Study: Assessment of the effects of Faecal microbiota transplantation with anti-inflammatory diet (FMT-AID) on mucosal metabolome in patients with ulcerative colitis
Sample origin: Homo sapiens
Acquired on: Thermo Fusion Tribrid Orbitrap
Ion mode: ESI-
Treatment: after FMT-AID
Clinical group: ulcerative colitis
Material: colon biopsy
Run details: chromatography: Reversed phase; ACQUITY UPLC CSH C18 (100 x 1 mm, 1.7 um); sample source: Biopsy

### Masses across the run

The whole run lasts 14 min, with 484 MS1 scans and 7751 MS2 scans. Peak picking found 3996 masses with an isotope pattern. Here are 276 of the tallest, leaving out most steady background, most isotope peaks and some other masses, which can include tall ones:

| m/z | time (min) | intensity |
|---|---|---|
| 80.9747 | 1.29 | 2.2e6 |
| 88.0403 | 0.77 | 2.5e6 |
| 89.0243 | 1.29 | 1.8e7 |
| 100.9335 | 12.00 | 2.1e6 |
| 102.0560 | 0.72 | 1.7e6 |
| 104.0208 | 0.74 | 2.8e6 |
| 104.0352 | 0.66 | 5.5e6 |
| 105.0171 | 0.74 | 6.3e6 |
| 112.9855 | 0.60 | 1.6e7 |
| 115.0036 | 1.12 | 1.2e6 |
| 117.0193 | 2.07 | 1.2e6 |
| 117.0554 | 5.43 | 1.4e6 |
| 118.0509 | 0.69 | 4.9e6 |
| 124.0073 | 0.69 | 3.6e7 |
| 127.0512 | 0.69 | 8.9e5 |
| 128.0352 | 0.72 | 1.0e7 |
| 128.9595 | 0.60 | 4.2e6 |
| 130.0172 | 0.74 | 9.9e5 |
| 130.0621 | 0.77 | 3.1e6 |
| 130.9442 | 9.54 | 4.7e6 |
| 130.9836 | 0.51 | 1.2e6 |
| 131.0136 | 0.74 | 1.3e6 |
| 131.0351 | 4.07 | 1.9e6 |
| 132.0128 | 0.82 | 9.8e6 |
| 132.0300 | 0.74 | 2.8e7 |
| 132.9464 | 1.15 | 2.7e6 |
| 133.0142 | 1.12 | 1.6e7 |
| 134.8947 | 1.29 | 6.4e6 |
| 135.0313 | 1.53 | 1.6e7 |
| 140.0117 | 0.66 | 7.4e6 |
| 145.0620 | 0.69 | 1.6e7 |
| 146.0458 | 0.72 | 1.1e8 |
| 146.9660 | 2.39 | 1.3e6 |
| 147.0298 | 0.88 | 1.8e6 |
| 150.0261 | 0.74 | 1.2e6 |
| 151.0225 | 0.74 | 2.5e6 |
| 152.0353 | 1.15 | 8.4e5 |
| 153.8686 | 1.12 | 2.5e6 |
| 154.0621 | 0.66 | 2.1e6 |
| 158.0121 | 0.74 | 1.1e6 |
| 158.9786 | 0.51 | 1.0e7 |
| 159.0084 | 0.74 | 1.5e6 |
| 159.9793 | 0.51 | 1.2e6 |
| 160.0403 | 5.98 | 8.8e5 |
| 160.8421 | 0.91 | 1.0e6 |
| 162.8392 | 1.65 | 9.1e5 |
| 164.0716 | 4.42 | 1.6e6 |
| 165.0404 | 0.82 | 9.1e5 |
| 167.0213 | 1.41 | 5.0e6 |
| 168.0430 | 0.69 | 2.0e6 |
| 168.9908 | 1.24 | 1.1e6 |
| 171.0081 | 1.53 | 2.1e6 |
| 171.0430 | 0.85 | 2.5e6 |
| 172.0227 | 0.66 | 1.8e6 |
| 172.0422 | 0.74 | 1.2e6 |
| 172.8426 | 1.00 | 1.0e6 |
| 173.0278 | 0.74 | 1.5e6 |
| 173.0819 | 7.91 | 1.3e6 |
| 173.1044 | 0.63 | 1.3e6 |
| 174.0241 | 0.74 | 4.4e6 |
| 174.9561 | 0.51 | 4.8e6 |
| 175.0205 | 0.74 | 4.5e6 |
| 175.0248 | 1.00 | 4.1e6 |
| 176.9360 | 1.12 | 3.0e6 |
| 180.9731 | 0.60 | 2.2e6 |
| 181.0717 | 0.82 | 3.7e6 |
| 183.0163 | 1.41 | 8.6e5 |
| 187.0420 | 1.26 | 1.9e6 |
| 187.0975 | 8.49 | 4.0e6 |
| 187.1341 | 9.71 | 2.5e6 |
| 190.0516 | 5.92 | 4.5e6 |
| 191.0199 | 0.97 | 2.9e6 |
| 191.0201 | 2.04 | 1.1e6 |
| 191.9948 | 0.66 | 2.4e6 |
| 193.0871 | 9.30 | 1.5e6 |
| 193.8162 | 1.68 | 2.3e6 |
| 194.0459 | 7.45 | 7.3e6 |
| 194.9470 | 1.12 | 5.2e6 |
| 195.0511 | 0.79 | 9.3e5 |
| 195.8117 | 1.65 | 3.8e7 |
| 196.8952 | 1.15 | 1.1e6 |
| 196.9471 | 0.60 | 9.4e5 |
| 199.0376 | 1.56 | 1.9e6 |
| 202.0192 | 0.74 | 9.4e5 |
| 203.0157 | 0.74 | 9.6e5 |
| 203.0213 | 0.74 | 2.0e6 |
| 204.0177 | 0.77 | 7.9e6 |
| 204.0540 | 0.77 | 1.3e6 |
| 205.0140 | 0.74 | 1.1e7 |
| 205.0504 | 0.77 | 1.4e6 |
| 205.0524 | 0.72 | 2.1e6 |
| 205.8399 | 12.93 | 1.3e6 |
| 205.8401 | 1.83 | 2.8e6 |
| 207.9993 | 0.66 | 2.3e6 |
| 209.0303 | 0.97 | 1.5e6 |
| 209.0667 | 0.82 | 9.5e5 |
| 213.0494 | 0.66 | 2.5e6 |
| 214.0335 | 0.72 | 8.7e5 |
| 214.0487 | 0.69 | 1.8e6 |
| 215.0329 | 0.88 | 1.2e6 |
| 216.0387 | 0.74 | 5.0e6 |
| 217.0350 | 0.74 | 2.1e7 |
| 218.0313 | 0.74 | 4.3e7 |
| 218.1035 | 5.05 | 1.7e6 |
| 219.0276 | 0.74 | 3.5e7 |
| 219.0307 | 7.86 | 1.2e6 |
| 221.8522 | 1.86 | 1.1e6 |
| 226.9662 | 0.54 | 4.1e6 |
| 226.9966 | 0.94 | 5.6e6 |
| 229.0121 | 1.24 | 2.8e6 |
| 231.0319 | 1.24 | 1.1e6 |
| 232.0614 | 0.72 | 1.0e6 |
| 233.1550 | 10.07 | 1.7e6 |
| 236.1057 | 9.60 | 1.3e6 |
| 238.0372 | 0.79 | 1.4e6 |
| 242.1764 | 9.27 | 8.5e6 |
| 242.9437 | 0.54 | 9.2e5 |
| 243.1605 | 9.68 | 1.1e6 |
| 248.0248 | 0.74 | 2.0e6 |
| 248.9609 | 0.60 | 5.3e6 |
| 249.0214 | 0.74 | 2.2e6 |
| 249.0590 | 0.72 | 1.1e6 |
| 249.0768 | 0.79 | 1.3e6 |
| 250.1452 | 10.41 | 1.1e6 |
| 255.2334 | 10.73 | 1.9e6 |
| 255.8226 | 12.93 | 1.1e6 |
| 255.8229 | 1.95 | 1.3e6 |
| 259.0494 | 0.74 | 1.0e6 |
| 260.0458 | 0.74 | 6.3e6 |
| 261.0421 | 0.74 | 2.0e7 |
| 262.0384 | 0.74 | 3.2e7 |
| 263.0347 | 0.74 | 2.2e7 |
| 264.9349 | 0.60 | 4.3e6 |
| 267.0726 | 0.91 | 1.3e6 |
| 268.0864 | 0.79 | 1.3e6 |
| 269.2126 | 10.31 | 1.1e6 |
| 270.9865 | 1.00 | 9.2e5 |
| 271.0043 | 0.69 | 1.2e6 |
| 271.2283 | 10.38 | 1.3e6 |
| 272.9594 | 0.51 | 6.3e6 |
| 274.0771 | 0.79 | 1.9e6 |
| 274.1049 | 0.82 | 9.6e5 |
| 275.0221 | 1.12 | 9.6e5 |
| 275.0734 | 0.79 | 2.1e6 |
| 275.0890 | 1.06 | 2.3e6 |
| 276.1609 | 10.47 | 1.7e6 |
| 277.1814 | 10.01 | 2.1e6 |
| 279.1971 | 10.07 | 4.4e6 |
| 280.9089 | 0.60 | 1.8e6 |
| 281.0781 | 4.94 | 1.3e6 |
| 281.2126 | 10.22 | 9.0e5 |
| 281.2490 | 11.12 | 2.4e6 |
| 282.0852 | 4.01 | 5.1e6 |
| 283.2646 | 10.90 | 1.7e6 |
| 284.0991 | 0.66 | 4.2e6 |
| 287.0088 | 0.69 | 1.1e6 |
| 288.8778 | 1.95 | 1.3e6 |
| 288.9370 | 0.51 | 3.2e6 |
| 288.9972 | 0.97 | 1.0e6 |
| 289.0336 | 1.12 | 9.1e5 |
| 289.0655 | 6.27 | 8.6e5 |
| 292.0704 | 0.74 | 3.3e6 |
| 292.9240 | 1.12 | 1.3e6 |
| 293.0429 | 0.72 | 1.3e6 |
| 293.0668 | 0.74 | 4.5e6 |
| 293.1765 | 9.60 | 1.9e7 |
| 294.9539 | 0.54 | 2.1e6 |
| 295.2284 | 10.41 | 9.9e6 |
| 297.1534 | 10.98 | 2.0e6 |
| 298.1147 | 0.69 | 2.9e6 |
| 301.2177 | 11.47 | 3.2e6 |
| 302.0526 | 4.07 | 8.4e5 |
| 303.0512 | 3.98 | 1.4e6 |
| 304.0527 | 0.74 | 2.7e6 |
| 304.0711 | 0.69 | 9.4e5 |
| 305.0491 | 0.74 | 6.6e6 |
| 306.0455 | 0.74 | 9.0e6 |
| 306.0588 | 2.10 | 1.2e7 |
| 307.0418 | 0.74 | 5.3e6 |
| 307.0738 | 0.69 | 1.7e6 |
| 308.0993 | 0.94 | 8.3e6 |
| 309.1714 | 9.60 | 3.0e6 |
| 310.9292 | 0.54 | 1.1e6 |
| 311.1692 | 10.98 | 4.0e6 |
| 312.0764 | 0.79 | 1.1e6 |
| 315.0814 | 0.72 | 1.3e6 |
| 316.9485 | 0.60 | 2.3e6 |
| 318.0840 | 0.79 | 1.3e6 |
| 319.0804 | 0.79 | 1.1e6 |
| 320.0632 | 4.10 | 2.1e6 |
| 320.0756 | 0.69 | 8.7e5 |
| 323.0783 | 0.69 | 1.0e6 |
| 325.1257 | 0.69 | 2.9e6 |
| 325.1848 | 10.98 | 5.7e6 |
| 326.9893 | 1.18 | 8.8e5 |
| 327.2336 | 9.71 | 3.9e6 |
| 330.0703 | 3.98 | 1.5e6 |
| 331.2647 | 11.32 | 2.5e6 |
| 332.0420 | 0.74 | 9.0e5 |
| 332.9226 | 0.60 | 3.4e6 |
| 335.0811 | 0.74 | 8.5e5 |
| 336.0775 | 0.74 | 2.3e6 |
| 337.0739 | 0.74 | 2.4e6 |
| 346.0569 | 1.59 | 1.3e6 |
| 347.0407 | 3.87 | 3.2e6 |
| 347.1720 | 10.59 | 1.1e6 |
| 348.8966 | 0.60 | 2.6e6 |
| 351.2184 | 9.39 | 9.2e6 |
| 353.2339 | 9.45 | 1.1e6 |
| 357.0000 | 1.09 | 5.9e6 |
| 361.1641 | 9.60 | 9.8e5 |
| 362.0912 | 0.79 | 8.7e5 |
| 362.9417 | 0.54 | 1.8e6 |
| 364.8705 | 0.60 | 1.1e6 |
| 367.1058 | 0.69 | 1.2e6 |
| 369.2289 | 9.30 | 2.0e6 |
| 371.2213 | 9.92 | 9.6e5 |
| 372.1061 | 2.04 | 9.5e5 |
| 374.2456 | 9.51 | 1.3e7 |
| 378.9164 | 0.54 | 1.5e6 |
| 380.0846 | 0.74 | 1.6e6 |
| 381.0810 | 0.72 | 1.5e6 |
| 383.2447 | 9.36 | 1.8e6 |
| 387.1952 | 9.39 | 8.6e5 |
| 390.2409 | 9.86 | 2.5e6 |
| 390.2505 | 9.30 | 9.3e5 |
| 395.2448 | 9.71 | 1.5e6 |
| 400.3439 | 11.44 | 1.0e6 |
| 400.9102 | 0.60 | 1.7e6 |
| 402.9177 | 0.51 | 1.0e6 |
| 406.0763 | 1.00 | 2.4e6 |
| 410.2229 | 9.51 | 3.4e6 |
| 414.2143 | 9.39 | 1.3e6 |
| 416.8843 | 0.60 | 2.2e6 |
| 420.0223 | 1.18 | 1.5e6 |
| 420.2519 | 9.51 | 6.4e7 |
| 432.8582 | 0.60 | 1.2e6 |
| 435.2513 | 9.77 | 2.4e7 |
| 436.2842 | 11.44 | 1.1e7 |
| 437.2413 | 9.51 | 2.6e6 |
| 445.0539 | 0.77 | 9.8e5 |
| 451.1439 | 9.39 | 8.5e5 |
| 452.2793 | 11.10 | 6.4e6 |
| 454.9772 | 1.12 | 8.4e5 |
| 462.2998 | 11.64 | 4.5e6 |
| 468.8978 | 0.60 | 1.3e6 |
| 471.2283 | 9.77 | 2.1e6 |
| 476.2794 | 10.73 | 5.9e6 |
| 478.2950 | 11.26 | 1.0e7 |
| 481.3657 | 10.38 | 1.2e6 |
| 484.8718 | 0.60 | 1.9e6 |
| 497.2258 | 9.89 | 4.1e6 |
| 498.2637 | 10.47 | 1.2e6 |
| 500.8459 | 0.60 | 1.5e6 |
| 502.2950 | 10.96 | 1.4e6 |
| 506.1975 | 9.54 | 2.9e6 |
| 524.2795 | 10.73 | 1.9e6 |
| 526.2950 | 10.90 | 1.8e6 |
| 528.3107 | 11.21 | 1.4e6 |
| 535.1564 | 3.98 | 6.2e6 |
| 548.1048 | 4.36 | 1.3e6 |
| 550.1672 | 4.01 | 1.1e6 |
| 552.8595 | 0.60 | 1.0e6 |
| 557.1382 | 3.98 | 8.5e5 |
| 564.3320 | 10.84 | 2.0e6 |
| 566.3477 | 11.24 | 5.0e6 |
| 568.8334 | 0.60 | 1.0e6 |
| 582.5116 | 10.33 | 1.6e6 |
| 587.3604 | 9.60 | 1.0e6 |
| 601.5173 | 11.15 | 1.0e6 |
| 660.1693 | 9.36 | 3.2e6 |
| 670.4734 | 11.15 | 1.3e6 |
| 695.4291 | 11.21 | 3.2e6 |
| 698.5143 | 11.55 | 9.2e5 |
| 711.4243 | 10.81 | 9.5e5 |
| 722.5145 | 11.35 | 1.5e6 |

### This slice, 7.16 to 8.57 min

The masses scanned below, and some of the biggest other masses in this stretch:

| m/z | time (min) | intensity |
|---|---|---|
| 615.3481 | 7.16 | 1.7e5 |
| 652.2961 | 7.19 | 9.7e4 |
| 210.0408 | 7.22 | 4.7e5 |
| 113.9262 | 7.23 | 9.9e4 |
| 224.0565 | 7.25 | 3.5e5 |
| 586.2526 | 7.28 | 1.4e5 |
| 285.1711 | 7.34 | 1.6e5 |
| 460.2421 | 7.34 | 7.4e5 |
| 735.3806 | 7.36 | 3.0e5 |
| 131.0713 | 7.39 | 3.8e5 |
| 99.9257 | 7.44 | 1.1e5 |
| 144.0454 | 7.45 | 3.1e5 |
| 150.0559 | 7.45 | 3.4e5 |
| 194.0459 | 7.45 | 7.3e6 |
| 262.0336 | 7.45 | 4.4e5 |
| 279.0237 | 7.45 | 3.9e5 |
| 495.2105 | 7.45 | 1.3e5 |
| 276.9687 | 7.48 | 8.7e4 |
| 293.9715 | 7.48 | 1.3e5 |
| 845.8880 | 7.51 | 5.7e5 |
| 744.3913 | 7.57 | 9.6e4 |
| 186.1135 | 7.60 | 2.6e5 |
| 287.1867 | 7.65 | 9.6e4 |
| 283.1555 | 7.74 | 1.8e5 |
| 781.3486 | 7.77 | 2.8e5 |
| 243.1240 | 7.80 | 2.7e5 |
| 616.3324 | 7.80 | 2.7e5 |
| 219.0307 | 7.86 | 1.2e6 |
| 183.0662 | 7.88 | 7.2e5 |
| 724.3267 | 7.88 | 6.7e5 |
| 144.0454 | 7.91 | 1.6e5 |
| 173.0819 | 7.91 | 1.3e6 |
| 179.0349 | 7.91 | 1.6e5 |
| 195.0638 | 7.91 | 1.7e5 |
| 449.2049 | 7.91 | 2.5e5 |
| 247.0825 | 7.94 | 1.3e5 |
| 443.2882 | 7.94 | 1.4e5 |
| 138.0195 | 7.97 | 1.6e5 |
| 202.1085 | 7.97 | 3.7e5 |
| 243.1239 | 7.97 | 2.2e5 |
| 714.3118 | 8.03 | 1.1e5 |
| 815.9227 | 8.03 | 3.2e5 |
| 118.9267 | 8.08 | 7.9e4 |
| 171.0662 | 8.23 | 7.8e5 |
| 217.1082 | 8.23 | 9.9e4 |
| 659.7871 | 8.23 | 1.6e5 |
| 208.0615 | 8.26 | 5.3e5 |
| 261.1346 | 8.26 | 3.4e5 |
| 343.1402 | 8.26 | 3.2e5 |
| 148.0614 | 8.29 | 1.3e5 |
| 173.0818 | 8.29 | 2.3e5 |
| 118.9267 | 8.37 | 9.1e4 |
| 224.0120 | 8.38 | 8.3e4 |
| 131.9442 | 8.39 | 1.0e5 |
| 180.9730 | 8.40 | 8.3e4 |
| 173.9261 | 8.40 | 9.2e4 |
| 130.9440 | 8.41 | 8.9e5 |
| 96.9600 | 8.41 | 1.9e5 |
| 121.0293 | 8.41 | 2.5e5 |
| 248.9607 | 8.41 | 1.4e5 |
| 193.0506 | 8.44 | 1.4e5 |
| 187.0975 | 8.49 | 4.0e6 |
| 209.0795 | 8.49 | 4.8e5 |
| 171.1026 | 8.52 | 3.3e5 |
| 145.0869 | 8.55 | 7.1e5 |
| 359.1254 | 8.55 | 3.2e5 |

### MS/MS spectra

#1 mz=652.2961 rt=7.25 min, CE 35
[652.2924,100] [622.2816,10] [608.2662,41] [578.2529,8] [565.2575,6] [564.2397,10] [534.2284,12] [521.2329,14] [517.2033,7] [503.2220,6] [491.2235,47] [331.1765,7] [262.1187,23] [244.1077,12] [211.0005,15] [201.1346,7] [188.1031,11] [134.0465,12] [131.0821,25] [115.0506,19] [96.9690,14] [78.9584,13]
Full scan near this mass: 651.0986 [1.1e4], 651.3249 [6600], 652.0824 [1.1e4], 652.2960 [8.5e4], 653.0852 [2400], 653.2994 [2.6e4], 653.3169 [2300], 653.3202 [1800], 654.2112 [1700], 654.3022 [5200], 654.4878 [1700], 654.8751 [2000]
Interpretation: Mass differences fit CH2O to 622.2816.

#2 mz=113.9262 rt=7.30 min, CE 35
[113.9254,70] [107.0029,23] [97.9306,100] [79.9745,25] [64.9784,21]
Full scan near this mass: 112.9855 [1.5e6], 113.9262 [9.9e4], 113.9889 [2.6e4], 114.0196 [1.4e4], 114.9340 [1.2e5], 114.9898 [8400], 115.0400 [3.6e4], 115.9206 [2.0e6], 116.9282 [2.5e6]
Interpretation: Reads as inorganic or metal-containing ion. Estimated probability 0.65.

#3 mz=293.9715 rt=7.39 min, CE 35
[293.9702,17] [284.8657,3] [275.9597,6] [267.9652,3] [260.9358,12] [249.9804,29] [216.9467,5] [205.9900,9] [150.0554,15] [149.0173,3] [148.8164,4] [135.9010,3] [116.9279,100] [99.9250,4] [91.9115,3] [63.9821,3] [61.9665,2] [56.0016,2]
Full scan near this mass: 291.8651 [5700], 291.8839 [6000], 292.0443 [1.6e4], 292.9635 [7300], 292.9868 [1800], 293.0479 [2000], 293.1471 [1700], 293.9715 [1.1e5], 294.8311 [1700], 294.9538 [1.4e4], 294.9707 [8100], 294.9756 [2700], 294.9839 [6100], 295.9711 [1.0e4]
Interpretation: Reads as inorganic or metal-containing ion. Estimated probability 0.80.

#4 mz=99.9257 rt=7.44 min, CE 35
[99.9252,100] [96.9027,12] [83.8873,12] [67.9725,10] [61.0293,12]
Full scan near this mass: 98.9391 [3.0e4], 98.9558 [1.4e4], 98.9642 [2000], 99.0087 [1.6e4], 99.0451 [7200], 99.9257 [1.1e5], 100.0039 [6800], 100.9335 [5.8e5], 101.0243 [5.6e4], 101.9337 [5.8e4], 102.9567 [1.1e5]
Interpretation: Reads as inorganic or metal-containing ion. Estimated probability 0.65.

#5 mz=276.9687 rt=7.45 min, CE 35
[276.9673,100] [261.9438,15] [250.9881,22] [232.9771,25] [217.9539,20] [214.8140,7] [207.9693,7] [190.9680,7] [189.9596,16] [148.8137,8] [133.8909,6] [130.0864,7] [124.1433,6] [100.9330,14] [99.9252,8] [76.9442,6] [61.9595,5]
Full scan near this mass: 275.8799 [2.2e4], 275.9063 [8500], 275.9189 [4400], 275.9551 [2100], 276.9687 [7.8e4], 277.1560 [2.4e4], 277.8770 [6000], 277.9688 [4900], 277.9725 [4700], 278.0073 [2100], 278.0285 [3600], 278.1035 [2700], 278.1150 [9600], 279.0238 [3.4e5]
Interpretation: Reads as inorganic or metal-containing ion. Estimated probability 0.80.

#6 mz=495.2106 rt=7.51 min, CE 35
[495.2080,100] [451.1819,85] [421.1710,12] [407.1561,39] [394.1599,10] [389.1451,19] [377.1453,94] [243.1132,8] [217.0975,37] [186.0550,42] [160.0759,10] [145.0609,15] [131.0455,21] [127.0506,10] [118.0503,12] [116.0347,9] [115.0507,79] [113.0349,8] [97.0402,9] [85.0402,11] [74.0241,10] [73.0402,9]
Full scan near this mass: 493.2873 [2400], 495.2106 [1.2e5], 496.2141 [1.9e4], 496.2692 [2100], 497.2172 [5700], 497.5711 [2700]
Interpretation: Reads as metal adduct ion. Estimated probability 0.50.

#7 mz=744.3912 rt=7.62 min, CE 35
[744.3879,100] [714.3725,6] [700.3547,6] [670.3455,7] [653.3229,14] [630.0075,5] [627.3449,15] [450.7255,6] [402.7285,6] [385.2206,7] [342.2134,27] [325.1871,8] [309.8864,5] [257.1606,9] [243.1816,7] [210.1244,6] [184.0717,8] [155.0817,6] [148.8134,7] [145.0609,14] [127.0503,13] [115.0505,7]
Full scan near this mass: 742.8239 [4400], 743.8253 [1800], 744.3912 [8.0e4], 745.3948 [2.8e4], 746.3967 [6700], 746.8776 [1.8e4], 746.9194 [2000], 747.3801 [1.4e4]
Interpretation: Mass differences fit C3H9NO2 to 653.3229.

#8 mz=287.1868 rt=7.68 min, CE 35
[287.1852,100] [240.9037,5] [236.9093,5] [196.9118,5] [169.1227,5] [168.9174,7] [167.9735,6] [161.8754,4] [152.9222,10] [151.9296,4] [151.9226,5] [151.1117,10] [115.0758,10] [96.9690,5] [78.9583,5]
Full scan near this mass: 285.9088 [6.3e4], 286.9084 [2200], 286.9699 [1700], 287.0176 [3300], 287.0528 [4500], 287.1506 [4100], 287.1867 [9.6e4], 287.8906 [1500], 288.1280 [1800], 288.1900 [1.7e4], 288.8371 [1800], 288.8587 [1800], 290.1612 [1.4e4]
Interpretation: Ion formula probably C15H27O5-.

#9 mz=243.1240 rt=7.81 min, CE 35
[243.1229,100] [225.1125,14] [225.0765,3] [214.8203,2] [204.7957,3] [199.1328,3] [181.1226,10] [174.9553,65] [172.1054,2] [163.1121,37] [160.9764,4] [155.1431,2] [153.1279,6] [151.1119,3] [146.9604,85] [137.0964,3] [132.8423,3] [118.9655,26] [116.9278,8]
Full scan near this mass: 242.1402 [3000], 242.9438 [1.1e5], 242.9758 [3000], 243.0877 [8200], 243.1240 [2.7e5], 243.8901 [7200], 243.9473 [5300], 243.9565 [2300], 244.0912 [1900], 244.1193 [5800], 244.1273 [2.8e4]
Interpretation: Ion formula C12H19O5-; adduct and structure open. A better scan would help confirm this. Some main peaks are unassigned, so the spectrum may be mixed.

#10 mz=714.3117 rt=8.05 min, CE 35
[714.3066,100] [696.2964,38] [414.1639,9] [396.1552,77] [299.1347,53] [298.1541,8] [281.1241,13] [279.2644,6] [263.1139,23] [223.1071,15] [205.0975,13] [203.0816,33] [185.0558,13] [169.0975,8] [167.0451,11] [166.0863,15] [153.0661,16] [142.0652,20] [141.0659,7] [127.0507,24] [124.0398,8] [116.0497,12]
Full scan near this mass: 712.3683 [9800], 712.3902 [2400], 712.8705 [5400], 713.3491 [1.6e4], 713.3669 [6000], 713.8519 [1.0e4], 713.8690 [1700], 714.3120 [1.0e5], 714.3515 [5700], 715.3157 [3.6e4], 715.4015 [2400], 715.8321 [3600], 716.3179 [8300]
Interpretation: Ion formula probably C33H44N7O11-. Estimated probability 0.55.
Peak assignments: 116.0497 C8H6N-; 124.0398 C6H6NO2-; 127.0507 C5H7N2O2-; 141.0659 C6H9N2O2-; 142.0652 C10H8N-; 153.0661 C7H9N2O2-; 166.0863 C9H12NO2-; 167.0451 C7H7N2O3-; 169.0975 C8H13N2O2-; 185.0558 C7H9N2O4-; 203.0816 C11H11N2O2-; 205.0975 C11H13N2O2-; 223.1071 C11H15N2O3-; 263.1139 C12H15N4O3-; 281.1241 C12H17N4O4-; 298.1541 C17H20N3O2-; 299.1347 C12H19N4O5-; 396.1552 C21H22N3O5-; 414.1639 C21H24N3O6-; 696.2964 C33H42N7O10- loss of H2O; 714.3066 precursor

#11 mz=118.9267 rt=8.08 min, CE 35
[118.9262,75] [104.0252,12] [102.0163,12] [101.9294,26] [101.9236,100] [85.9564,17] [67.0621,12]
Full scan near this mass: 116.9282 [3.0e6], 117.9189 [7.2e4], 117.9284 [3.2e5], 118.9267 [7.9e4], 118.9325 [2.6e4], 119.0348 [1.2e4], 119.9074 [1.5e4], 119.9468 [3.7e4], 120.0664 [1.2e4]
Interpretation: Reads as inorganic or metal-containing ion. Estimated probability 0.65.

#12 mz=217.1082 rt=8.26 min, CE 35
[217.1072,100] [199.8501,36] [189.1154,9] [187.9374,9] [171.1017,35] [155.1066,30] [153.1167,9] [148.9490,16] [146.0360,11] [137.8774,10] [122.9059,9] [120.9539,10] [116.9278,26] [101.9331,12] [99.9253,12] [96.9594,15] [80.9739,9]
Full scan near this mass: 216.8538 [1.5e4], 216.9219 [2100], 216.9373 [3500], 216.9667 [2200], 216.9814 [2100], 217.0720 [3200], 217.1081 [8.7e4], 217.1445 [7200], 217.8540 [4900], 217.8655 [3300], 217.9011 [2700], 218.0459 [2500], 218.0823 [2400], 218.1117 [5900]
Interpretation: Ion formula C10H17O5-; adduct and structure open. A better scan would help confirm this.

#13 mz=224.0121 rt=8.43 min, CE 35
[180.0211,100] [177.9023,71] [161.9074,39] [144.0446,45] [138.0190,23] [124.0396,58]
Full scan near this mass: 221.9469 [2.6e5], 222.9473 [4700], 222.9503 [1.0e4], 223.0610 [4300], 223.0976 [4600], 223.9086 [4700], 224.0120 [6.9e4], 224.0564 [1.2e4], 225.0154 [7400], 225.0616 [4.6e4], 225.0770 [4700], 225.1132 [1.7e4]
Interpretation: Ion formula probably C10H7ClNO3-. Estimated probability 0.65.
Peak assignments: 124.0396 C6H6NO2- loss of C4HClO; 138.0190 C6H4NO3- loss of C4H3Cl; 144.0446 C9H6NO- loss of CHClO2; 180.0211 C9H7ClNO- loss of CO2

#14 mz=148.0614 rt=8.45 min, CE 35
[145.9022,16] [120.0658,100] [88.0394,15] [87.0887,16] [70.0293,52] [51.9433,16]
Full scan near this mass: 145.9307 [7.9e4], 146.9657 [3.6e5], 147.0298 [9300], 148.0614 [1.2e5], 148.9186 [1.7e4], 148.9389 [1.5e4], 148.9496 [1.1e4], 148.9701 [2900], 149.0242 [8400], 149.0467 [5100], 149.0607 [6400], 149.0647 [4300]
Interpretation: Ion formula probably C5H10NO4-. Estimated probability 0.65.
Peak assignments: 70.0293 C3H4NO- loss of C2H6O3; 88.0394 C3H6NO2- loss of C2H4O2; 120.0658 C4H10NO3- loss of CO

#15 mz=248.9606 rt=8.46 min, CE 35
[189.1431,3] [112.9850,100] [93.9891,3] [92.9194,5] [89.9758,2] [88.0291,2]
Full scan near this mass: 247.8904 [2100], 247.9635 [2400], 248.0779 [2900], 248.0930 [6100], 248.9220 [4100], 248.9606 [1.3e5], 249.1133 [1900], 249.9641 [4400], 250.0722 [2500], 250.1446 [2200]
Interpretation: Reads as inorganic or metal-containing ion. Estimated probability 0.65.

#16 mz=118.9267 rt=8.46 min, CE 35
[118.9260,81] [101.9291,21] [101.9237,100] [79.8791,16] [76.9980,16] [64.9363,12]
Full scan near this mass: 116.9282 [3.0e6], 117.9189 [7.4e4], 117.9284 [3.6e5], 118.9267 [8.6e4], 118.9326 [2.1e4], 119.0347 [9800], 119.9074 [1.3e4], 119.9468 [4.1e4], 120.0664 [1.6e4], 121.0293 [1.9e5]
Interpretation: Reads as inorganic or metal-containing ion. Estimated probability 0.80.

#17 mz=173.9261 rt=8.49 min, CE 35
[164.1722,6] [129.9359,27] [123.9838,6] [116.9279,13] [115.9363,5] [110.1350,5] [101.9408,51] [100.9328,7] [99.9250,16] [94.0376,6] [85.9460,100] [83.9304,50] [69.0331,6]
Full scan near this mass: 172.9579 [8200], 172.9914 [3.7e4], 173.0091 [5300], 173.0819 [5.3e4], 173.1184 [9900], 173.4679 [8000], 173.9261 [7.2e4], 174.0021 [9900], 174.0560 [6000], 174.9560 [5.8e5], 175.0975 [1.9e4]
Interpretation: Reads as inorganic or metal-containing ion. Estimated probability 0.80.

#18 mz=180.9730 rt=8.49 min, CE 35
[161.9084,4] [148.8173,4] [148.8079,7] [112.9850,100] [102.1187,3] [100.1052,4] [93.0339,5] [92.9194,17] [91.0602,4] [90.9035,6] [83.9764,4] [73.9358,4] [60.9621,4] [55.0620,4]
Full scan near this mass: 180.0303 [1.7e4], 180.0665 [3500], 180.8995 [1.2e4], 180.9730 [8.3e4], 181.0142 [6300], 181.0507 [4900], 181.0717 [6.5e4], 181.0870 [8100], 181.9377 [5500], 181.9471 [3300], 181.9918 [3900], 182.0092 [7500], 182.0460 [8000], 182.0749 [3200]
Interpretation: Reads as inorganic or metal-containing ion. Estimated probability 0.65. The spectrum may be mixed.

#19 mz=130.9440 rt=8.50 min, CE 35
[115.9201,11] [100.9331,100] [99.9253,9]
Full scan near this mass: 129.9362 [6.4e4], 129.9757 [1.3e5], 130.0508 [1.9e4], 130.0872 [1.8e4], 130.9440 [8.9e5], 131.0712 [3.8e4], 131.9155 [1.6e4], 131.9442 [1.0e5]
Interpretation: Reads as inorganic or metal-containing ion. Estimated probability 0.80.

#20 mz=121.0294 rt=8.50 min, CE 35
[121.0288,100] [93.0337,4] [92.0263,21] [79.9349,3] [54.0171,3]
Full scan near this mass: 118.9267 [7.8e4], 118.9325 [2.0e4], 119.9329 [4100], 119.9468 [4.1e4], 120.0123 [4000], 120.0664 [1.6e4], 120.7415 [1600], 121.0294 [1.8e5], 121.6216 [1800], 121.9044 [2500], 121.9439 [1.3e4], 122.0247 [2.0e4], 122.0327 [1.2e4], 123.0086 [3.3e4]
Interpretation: Tentatively 4-hydroxybenzaldehyde, O=Cc1ccc(O)cc1 or a related isomer (C7H6O2, [M-H]-). Estimated probability 0.52.
Peak assignments: 92.0263 C6H4O-•; 93.0337 C6H5O- loss of CO; 121.0288 precursor
Structure candidates for C7H6O2 [M-H]-, most likely first: 4-hydroxybenzaldehyde, O=Cc1ccc(O)cc1: 41%; 3-Hydroxybenzaldehyde, O=Cc1cccc(O)c1: 7%; 2-Hydroxybenzaldehyde, O=Cc1ccccc1O: 4%; something else: 48%

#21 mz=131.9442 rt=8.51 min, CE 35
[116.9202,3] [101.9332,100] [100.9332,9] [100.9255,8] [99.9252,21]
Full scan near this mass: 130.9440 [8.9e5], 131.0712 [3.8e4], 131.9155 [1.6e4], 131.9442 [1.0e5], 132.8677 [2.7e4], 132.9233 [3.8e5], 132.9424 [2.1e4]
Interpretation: Reads as inorganic or metal-containing ion. Estimated probability 0.80.

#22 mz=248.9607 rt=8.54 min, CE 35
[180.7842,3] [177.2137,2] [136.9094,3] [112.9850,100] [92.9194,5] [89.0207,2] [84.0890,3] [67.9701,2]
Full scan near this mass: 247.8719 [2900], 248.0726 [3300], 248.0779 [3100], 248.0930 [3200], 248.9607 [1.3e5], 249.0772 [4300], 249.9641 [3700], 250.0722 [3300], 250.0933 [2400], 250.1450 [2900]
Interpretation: Reads as inorganic or metal-containing ion. A better scan would help confirm this. Estimated probability 0.78.

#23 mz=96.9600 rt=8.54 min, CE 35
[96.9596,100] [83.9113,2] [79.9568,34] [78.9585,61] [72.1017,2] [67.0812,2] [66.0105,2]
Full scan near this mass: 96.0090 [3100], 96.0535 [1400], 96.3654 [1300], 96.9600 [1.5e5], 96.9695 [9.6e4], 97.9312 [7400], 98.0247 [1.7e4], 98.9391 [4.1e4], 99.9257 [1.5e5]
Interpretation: Reads as inorganic or metal-containing ion. Estimated probability 0.65.

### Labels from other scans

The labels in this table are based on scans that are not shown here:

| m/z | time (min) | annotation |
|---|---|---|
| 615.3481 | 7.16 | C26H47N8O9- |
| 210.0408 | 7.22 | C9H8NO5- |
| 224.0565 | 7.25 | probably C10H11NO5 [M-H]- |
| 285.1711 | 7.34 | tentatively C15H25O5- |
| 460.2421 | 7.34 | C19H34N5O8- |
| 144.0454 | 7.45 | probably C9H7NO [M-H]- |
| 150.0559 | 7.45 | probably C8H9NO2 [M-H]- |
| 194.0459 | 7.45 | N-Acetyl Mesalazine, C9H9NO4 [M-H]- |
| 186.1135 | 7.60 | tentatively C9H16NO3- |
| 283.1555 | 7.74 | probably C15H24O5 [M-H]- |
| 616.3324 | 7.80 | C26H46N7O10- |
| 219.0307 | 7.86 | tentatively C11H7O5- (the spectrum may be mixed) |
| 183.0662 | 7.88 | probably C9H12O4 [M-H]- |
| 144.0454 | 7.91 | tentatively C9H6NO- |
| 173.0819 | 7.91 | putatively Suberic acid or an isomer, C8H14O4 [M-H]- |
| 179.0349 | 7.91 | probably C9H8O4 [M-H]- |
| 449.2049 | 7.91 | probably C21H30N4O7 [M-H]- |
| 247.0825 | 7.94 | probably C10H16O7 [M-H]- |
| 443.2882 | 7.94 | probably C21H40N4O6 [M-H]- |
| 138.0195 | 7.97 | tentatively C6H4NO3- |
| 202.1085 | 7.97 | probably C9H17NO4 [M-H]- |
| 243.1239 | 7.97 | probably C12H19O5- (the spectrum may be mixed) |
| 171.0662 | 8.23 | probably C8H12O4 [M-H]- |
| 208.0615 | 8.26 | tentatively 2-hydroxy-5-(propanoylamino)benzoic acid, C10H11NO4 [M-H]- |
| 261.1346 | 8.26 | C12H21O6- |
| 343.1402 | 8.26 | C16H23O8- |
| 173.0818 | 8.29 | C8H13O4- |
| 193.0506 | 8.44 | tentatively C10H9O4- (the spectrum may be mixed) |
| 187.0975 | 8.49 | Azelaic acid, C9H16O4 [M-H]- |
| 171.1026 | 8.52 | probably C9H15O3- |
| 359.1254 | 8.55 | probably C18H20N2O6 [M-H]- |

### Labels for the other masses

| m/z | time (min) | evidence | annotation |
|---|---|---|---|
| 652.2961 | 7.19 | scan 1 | not assigned |
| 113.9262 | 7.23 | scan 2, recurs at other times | probably an inorganic or metal-containing ion (perhaps background, or a peak's tail) |
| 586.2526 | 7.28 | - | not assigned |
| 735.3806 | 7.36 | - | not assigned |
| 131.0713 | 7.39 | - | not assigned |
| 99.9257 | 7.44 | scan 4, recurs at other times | probably an inorganic or metal-containing ion (perhaps background, or a peak's tail) |
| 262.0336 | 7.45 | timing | probably [M-H+HCOONa]- of the molecule that gives 194.0459 (N-Acetyl Mesalazine) |
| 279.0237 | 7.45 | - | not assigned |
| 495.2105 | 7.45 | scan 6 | probably a metal adduct ion |
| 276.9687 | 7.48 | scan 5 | probably an inorganic or metal-containing ion |
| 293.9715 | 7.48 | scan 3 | probably an inorganic or metal-containing ion |
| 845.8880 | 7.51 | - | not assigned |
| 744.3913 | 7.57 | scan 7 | not assigned |
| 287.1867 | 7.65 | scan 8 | tentatively C15H27O5- |
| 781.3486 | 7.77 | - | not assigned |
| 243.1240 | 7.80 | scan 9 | probably C12H19O5- (the spectrum may be mixed) |
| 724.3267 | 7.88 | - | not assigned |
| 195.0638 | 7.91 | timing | probably [M+Na-2H]- of the molecule that gives 173.0819 (putatively Suberic acid or an isomer) |
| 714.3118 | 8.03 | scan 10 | tentatively C33H44N7O11- |
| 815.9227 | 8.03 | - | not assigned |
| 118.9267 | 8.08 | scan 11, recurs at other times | probably an inorganic or metal-containing ion (perhaps background, or a peak's tail) |
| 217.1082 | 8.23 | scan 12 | probably C10H17O5- |
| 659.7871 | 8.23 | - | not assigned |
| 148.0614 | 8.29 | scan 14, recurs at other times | tentatively C5H10NO4- (perhaps background, or a peak's tail) |
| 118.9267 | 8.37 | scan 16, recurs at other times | probably an inorganic or metal-containing ion (perhaps background, or a peak's tail) |
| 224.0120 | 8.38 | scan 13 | tentatively C10H7ClNO3- |
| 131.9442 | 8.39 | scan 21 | probably an inorganic or metal-containing ion |
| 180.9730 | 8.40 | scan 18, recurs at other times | probably an inorganic or metal-containing ion (perhaps background, or a peak's tail) |
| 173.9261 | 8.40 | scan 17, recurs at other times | probably an inorganic or metal-containing ion (perhaps background, or a peak's tail) |
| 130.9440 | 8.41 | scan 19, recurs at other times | probably an inorganic or metal-containing ion (perhaps background, or a peak's tail) |
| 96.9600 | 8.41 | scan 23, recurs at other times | probably an inorganic or metal-containing ion (perhaps background, or a peak's tail) |
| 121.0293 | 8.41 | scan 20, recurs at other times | tentatively 4-hydroxybenzaldehyde or an isomer, C7H6O2 [M-H]- (perhaps background, or a peak's tail) |
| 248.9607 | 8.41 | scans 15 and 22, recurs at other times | probably an inorganic or metal-containing ion (perhaps background, or a peak's tail) |
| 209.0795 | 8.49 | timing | probably [M+Na-2H]- of the molecule that gives 187.0975 (Azelaic acid) |
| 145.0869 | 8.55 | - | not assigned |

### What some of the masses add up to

- At 7.45 min, 2 masses probably come from one molecule, N-Acetyl Mesalazine (C9H9NO4): 194.0459 [M-H]- and 262.0336 [M-H+HCOONa]-.
- At 7.91 min, 2 masses probably come from one molecule, putatively Suberic acid or an isomer (C8H14O4): 173.0819 [M-H]- and 195.0638 [M+Na-2H]-.
- At 8.49 min, 2 masses probably come from one molecule, Azelaic acid (C9H16O4): 187.0975 [M-H]- and 209.0795 [M+Na-2H]-.